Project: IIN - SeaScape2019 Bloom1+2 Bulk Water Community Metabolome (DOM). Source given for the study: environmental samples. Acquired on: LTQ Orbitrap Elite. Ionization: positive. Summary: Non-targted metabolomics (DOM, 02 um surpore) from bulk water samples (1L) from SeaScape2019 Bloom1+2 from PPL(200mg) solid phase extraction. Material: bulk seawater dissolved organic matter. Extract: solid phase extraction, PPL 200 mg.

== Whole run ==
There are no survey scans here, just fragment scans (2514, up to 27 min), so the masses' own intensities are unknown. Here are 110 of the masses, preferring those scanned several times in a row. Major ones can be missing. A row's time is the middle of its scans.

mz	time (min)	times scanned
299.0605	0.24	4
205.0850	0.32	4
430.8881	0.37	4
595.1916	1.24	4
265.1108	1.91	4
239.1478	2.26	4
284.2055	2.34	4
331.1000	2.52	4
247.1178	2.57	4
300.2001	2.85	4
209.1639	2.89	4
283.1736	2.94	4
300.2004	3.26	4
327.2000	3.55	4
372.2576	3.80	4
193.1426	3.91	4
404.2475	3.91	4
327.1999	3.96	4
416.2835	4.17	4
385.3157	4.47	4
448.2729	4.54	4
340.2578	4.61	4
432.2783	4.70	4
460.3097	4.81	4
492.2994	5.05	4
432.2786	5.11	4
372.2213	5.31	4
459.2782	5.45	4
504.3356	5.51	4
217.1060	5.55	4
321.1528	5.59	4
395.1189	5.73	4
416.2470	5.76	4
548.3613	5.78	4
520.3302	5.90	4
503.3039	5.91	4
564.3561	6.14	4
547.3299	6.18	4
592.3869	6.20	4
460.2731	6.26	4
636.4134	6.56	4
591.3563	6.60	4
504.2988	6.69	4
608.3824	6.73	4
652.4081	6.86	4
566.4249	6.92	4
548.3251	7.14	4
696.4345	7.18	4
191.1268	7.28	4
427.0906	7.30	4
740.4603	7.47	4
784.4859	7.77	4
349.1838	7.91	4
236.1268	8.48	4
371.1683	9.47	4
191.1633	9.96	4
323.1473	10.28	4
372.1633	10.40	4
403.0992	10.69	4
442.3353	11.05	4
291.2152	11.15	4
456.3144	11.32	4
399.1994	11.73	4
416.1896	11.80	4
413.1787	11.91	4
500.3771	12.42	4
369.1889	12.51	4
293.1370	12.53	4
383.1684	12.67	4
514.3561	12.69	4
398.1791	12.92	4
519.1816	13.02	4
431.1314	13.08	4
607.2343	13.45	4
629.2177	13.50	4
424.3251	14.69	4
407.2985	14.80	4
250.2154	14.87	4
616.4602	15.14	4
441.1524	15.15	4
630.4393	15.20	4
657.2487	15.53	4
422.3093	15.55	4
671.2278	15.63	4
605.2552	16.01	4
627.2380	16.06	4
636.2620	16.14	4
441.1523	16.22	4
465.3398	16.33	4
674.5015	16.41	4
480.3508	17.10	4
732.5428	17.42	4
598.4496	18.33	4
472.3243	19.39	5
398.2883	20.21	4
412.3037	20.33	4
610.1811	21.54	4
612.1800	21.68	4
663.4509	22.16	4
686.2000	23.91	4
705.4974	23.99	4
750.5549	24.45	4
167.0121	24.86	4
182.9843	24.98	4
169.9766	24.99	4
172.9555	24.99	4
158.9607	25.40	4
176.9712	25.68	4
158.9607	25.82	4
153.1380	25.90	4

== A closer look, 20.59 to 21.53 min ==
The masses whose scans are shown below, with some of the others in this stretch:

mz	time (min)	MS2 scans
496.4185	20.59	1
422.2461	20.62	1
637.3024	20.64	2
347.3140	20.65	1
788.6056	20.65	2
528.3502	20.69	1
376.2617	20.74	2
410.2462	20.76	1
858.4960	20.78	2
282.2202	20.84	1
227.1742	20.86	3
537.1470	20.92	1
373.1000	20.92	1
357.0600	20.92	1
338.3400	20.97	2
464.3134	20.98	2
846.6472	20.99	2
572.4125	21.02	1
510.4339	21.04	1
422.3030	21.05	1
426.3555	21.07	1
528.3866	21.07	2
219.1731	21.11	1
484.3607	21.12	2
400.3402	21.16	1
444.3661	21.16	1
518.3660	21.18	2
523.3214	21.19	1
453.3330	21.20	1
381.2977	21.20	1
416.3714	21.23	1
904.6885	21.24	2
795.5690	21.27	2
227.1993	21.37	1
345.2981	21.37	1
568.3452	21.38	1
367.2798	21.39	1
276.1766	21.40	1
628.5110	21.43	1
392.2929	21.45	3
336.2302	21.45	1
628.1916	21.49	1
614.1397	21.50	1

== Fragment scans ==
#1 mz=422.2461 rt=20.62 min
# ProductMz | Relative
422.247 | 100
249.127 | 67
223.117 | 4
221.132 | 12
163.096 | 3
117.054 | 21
Fragments with one fitting formula: 163.096 C7H15O4+, 117.054 C5H9O3+.

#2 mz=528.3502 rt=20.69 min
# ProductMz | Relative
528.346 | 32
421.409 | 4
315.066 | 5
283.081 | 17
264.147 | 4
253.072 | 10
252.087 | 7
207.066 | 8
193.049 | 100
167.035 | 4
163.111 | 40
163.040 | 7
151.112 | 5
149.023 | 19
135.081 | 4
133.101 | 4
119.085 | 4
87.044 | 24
Ion formula probably C28H50NO8+.
Peak formulas, by exact mass:
- 528.346 precursor
- 283.081 C13H15O7+
- 252.087 C12H14NO5+
- 207.066 C11H11O4+
- 193.049 C10H9O4+
- 163.111 C11H15O+
- 151.112 C10H15O+
- 149.023 C8H5O3+
- 135.081 C9H11O+
- 133.101 C10H13+
- 119.085 C9H11+
- 87.044 C4H7O2+

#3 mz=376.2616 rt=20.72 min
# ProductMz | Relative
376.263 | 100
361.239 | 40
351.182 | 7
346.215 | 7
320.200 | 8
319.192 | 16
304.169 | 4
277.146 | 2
Composition C26H34NO+; not identified further.
Peak formulas, by exact mass:
- 376.263 precursor
- 361.239 C25H31NO+•
- 346.215 C24H28NO+ loss of C2H6
- 320.200 C22H26NO+ loss of C4H8
- 319.192 C22H25NO+•
- 304.169 C21H22NO+ loss of C5H12

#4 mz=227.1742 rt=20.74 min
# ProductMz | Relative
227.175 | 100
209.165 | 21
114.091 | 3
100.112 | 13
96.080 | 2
Composition C12H23N2O2+; not identified further.
Peak formulas, by exact mass:
- 227.175 precursor
- 209.165 C12H21N2O+ loss of H2O
- 114.091 C6H12NO+
- 100.112 C6H14N+
- 96.080 C6H10N+

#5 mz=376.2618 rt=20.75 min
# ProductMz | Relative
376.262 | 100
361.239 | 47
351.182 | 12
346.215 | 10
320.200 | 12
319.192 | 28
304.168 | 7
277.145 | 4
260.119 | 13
Composition C26H34NO+; not identified further.
Peak formulas, by exact mass:
- 376.262 precursor
- 361.239 C25H31NO+•
- 346.215 C24H28NO+ loss of C2H6
- 320.200 C22H26NO+ loss of C4H8
- 319.192 C22H25NO+•
- 304.168 C21H22NO+ loss of C5H12
- 260.119 C19H16O+•

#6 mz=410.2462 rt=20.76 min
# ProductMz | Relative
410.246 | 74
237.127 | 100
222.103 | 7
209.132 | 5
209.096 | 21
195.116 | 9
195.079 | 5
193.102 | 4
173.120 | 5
Ion formula probably C29H32NO+.
Peak formulas, by exact mass:
- 410.246 precursor
- 237.127 C17H17O+
- 209.132 C16H17+
- 209.096 C15H13O+
- 195.116 C15H15+
- 195.079 C14H11O+

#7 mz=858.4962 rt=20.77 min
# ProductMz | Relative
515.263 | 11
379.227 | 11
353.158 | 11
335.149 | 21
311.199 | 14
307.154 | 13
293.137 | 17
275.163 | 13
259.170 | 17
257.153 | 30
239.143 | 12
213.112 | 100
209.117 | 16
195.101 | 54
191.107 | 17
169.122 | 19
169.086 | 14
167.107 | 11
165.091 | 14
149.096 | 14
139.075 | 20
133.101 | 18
Level 3: related to the [M+NH4]+ ion of pectenotoxin 2, CC1=CC(C)CC2(C)CCC(O2)C23CCC(C)(CC(O2)C2OC(C)(CC2=O)C(O)C2CCC4(CCCC(O4)C(C)C(=O)OC4CC(C5(O)OCCC(C)C5O)OC4C=C1)O2)O3, with -H2O (-18.0106 Da). Ion formula C47H72NO13+. Treat the relationship as a lead only.
Peak formulas, by exact mass:
- 353.158 C18H25O7+
- 335.149 C18H23O6+
- 307.154 C17H23O5+
- 293.137 C16H21O5+
- 275.163 C17H23O3+
- 257.153 C17H21O2+
- 239.143 C17H19O+
- 213.112 C11H17O4+
- 209.117 C12H17O3+
- 195.101 C11H15O3+
- 191.107 C12H15O2+
- 169.122 C10H17O2+
- 167.107 C10H15O2+
- 165.091 C10H13O2+
- 149.096 C10H13O+
- 139.075 C8H11O2+
- 133.101 C10H13+

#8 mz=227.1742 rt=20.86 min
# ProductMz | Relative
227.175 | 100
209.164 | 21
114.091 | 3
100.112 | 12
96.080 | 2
Ion C12H23N2O2+, likely [M+H]+ of C12H22N2O2; structure open.
Candidates for C12H22N2O2 [M+H]+, with the chance of each:
- 1,8-diazacyclotetradeca-7,14-diene-7,14-diol, OC1=NCCCCCC(O)=NCCCCC1, p=41%
- 1,8-diazacyclotetradecane-2,7-dione, O=C1CCCCC(=O)NCCCCCCN1, p=11%
- 6-(3,4,5,6-tetrahydro-2H-azepin-7-ylamino)hexanoic acid, O=C(O)CCCCCNC1=NCCCCC1, p=6%
- something else, p=42%
Peak formulas, by exact mass:
- 227.175 precursor
- 209.164 C12H21N2O+ loss of H2O
- 114.091 C6H12NO+
- 100.112 C6H14N+
- 96.080 C6H10N+

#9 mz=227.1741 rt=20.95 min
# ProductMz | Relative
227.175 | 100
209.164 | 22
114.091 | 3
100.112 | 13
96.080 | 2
Composition C12H23N2O2+; not identified further.
Peak formulas, by exact mass:
- 227.175 precursor
- 209.164 C12H21N2O+ loss of H2O
- 114.091 C6H12NO+
- 100.112 C6H14N+
- 96.080 C6H10N+

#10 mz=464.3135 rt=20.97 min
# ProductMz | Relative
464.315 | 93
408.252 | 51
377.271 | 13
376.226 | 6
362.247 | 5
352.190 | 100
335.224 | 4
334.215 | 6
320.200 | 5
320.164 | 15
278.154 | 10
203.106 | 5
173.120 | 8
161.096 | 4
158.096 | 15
Composition C30H42NO3+; not identified further.
Peak formulas, by exact mass:
- 464.315 precursor
- 408.252 C26H34NO3+ loss of C4H8
- 377.271 C26H35NO+•
- 376.226 C25H30NO2+ loss of C5H12O
- 362.247 C25H32NO+
- 352.190 C22H26NO3+
- 334.215 C23H28NO+
- 320.200 C22H26NO+
- 320.164 C21H22NO2+
- 278.154 C19H20NO+
- 203.106 C13H15O2+
- 161.096 C11H13O+
- 158.096 C11H12N+

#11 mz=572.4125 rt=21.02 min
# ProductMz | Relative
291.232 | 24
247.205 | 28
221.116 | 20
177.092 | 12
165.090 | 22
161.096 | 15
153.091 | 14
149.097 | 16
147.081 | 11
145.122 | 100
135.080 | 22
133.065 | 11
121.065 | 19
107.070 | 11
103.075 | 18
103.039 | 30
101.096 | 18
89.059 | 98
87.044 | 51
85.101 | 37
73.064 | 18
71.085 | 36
Ion C31H58NO8+, likely [M+NH4]+ of C31H54O8; structure open.
Peak formulas, by exact mass:
- 291.232 C19H31O2+
- 247.205 C17H27O+
- 221.116 C13H17O3+
- 165.090 C10H13O2+
- 161.096 C11H13O+
- 153.091 C9H13O2+
- 147.081 C10H11O+
- 145.122 C8H17O2+
- 135.080 C9H11O+
- 133.065 C9H9O+
- 121.065 C8H9O+
- 107.070 C4H11O3+
- 103.075 C5H11O2+
- 103.039 C4H7O3+
- 101.096 C6H13O+
- 87.044 C4H7O2+
- 85.101 C6H13+
- 73.064 C4H9O+
- 71.085 C5H11+

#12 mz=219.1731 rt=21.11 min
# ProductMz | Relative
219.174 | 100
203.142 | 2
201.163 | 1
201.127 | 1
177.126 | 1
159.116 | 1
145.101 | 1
Composition C15H23O+; not identified further.
Peak formulas, by exact mass:
- 219.174 precursor
- 203.142 C14H19O+ loss of CH4
- 201.163 C15H21+ loss of H2O
- 177.126 C12H17O+ loss of C3H6
- 159.116 C12H15+ loss of C3H8O
- 145.101 C11H13+ loss of C4H10O

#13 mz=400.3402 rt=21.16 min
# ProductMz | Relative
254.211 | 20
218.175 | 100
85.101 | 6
Composition C23H46NO4+; not identified further. Likely class: Carboxylic acids and derivatives.
Peak formulas, by exact mass:
- 254.211 C15H28NO2+
- 218.175 C11H24NO3+
- 85.101 C6H13+

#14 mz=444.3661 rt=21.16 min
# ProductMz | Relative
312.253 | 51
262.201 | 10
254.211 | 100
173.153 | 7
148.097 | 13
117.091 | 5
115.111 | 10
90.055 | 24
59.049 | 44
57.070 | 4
Composition C25H50NO5+; not identified further. Likely class: Carboxylic acids and derivatives.
Peak formulas, by exact mass:
- 312.253 C18H34NO3+
- 262.201 C13H28NO4+
- 254.211 C15H28NO2+
- 173.153 C10H21O2+
- 148.097 C6H14NO3+
- 117.091 C6H13O2+
- 115.111 C7H15O+
- 90.055 C3H8NO2+
- 59.049 C3H7O+
- 57.070 C4H9+

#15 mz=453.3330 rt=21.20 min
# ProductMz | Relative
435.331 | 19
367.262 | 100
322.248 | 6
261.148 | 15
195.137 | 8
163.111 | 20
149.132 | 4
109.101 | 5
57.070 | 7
Ion formula probably C30H45O3+.
Peak formulas, by exact mass:
- 367.262 C25H35O2+ loss of C5H10O
- 261.148 C16H21O3+
- 195.137 C12H19O2+
- 163.111 C11H15O+
- 149.132 C11H17+
- 109.101 C8H13+
- 57.070 C4H9+

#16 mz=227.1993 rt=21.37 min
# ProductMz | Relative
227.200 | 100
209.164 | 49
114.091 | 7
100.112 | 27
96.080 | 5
Unassigned.

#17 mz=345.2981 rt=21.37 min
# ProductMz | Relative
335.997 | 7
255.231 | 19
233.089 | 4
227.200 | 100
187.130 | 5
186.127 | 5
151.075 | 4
Ion C20H41O4+, likely [M+H]+ of C20H40O4; structure open.
Candidates for C20H40O4 [M+H]+, with the chance of each:
- 2-(2-butoxyethoxy)ethyl dodecanoate, CCCCCCCCCCCC(=O)OCCOCCOCCCC, p=49%
- something else, p=51%
Peak formulas, by exact mass:
- 255.231 C16H31O2+ loss of C4H10O2
- 227.200 C14H27O2+

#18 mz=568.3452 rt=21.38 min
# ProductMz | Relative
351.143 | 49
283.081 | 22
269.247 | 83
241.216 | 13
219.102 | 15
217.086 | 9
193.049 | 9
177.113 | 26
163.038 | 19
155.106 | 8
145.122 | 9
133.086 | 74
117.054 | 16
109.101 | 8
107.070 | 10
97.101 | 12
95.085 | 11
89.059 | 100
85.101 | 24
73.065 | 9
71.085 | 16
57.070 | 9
Ion C30H50NO9+, likely [M+NH4]+ of C30H46O9; structure open. Likely class: Benzene and substituted derivatives.
Peak formulas, by exact mass:
- 351.143 C18H23O7+
- 283.081 C13H15O7+
- 269.247 C17H33O2+
- 241.216 C15H29O2+
- 219.102 C13H15O3+
- 217.086 C13H13O3+
- 193.049 C10H9O4+
- 163.038 C9H7O3+
- 155.106 C9H15O2+
- 145.122 C8H17O2+
- 133.086 C6H13O3+
- 117.054 C5H9O3+
- 109.101 C8H13+
- 107.070 C4H11O3+
- 97.101 C7H13+
- 95.085 C7H11+
- 89.059 C4H9O2+
- 85.101 C6H13+
- 73.065 C4H9O+
- 71.085 C5H11+
- 57.070 C4H9+

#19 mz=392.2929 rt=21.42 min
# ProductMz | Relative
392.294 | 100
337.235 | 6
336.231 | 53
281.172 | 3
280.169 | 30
Ion C27H38NO+, likely [M+H]+ of C27H37NO; structure open.
Peak formulas, by exact mass:
- 392.294 precursor
- 336.231 C23H30NO+ loss of C4H8
- 280.169 C19H22NO+

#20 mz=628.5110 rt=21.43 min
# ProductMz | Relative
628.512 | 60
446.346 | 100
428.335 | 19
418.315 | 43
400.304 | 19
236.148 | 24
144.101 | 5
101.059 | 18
Level 3: DGTS 26:0 | C36H69NO7 | [M+H]+.
Peak formulas, by exact mass:
- 628.512 precursor
- 446.346 C24H48NO6+
- 428.335 C24H46NO5+
- 418.315 C22H44NO6+
- 400.304 C22H42NO5+
- 236.148 C10H22NO5+
- 144.101 C7H14NO2+
- 101.059 C5H9O2+

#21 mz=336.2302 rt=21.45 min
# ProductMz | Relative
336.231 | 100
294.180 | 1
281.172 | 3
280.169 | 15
Ion C23H30NO+, likely [M+H]+ of C23H29NO; structure open.
Peak formulas, by exact mass:
- 336.231 precursor
- 280.169 C19H22NO+ loss of C4H8

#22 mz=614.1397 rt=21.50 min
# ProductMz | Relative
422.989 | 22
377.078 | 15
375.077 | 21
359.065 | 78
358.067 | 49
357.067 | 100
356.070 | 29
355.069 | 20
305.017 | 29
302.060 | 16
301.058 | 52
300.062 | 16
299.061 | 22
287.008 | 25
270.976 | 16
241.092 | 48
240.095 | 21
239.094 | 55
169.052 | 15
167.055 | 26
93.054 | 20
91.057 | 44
Fragments with one fitting formula: 93.054 C3H9O3+.

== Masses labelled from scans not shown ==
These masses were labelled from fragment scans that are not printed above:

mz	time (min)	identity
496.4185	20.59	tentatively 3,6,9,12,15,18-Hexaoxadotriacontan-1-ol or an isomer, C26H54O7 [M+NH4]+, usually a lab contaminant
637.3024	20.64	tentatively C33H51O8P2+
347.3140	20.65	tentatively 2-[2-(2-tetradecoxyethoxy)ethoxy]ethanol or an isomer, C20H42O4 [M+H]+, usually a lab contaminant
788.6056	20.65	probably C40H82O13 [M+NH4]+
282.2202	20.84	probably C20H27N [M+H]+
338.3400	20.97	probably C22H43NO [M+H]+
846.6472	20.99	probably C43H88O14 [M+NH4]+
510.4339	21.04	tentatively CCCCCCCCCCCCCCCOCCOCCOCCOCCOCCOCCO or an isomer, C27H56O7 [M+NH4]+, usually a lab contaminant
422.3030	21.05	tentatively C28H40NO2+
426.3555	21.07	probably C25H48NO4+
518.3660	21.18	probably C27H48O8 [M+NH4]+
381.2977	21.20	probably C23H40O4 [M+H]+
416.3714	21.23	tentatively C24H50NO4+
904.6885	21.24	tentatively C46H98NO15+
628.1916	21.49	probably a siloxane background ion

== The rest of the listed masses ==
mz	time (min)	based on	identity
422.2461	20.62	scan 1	unassigned
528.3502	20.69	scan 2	tentatively C28H50NO8+
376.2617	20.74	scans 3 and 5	C26H34NO+
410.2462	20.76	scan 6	tentatively C29H32NO+
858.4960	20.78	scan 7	C47H72NO13+
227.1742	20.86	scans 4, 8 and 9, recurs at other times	probably C12H22N2O2 [M+H]+ (perhaps background, or a peak's tail)
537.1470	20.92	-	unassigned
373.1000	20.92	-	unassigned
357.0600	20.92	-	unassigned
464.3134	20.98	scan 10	C30H42NO3+
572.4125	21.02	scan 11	probably C31H54O8 [M+NH4]+
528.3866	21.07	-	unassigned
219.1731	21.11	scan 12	C15H23O+
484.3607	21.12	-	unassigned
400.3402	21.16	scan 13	C23H46NO4+
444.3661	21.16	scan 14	C25H50NO5+
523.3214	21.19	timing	probably [M+Na]+ of the molecule that gives 518.3660 (C27H48O8)
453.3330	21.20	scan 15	tentatively C30H45O3+
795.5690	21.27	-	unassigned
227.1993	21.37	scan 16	unassigned
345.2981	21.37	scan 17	probably C20H40O4 [M+H]+
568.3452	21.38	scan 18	probably C30H46O9 [M+NH4]+
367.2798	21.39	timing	probably [M+Na]+ of the molecule that gives 345.2981 (C20H40O4)
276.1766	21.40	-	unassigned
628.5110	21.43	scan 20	DGTS 26:0, C36H69NO7 [M+H]+
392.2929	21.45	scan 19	probably C27H37NO [M+H]+
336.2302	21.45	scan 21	probably C23H29NO [M+H]+
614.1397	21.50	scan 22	unassigned

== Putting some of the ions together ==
- At 21.18 min, 2 masses probably come from one molecule, C27H48O8: 518.3660 [M+NH4]+ and 523.3214 [M+Na]+.
- At 21.37 min, 2 masses probably come from one molecule, C20H40O4: 345.2981 [M+H]+ and 367.2798 [M+Na]+.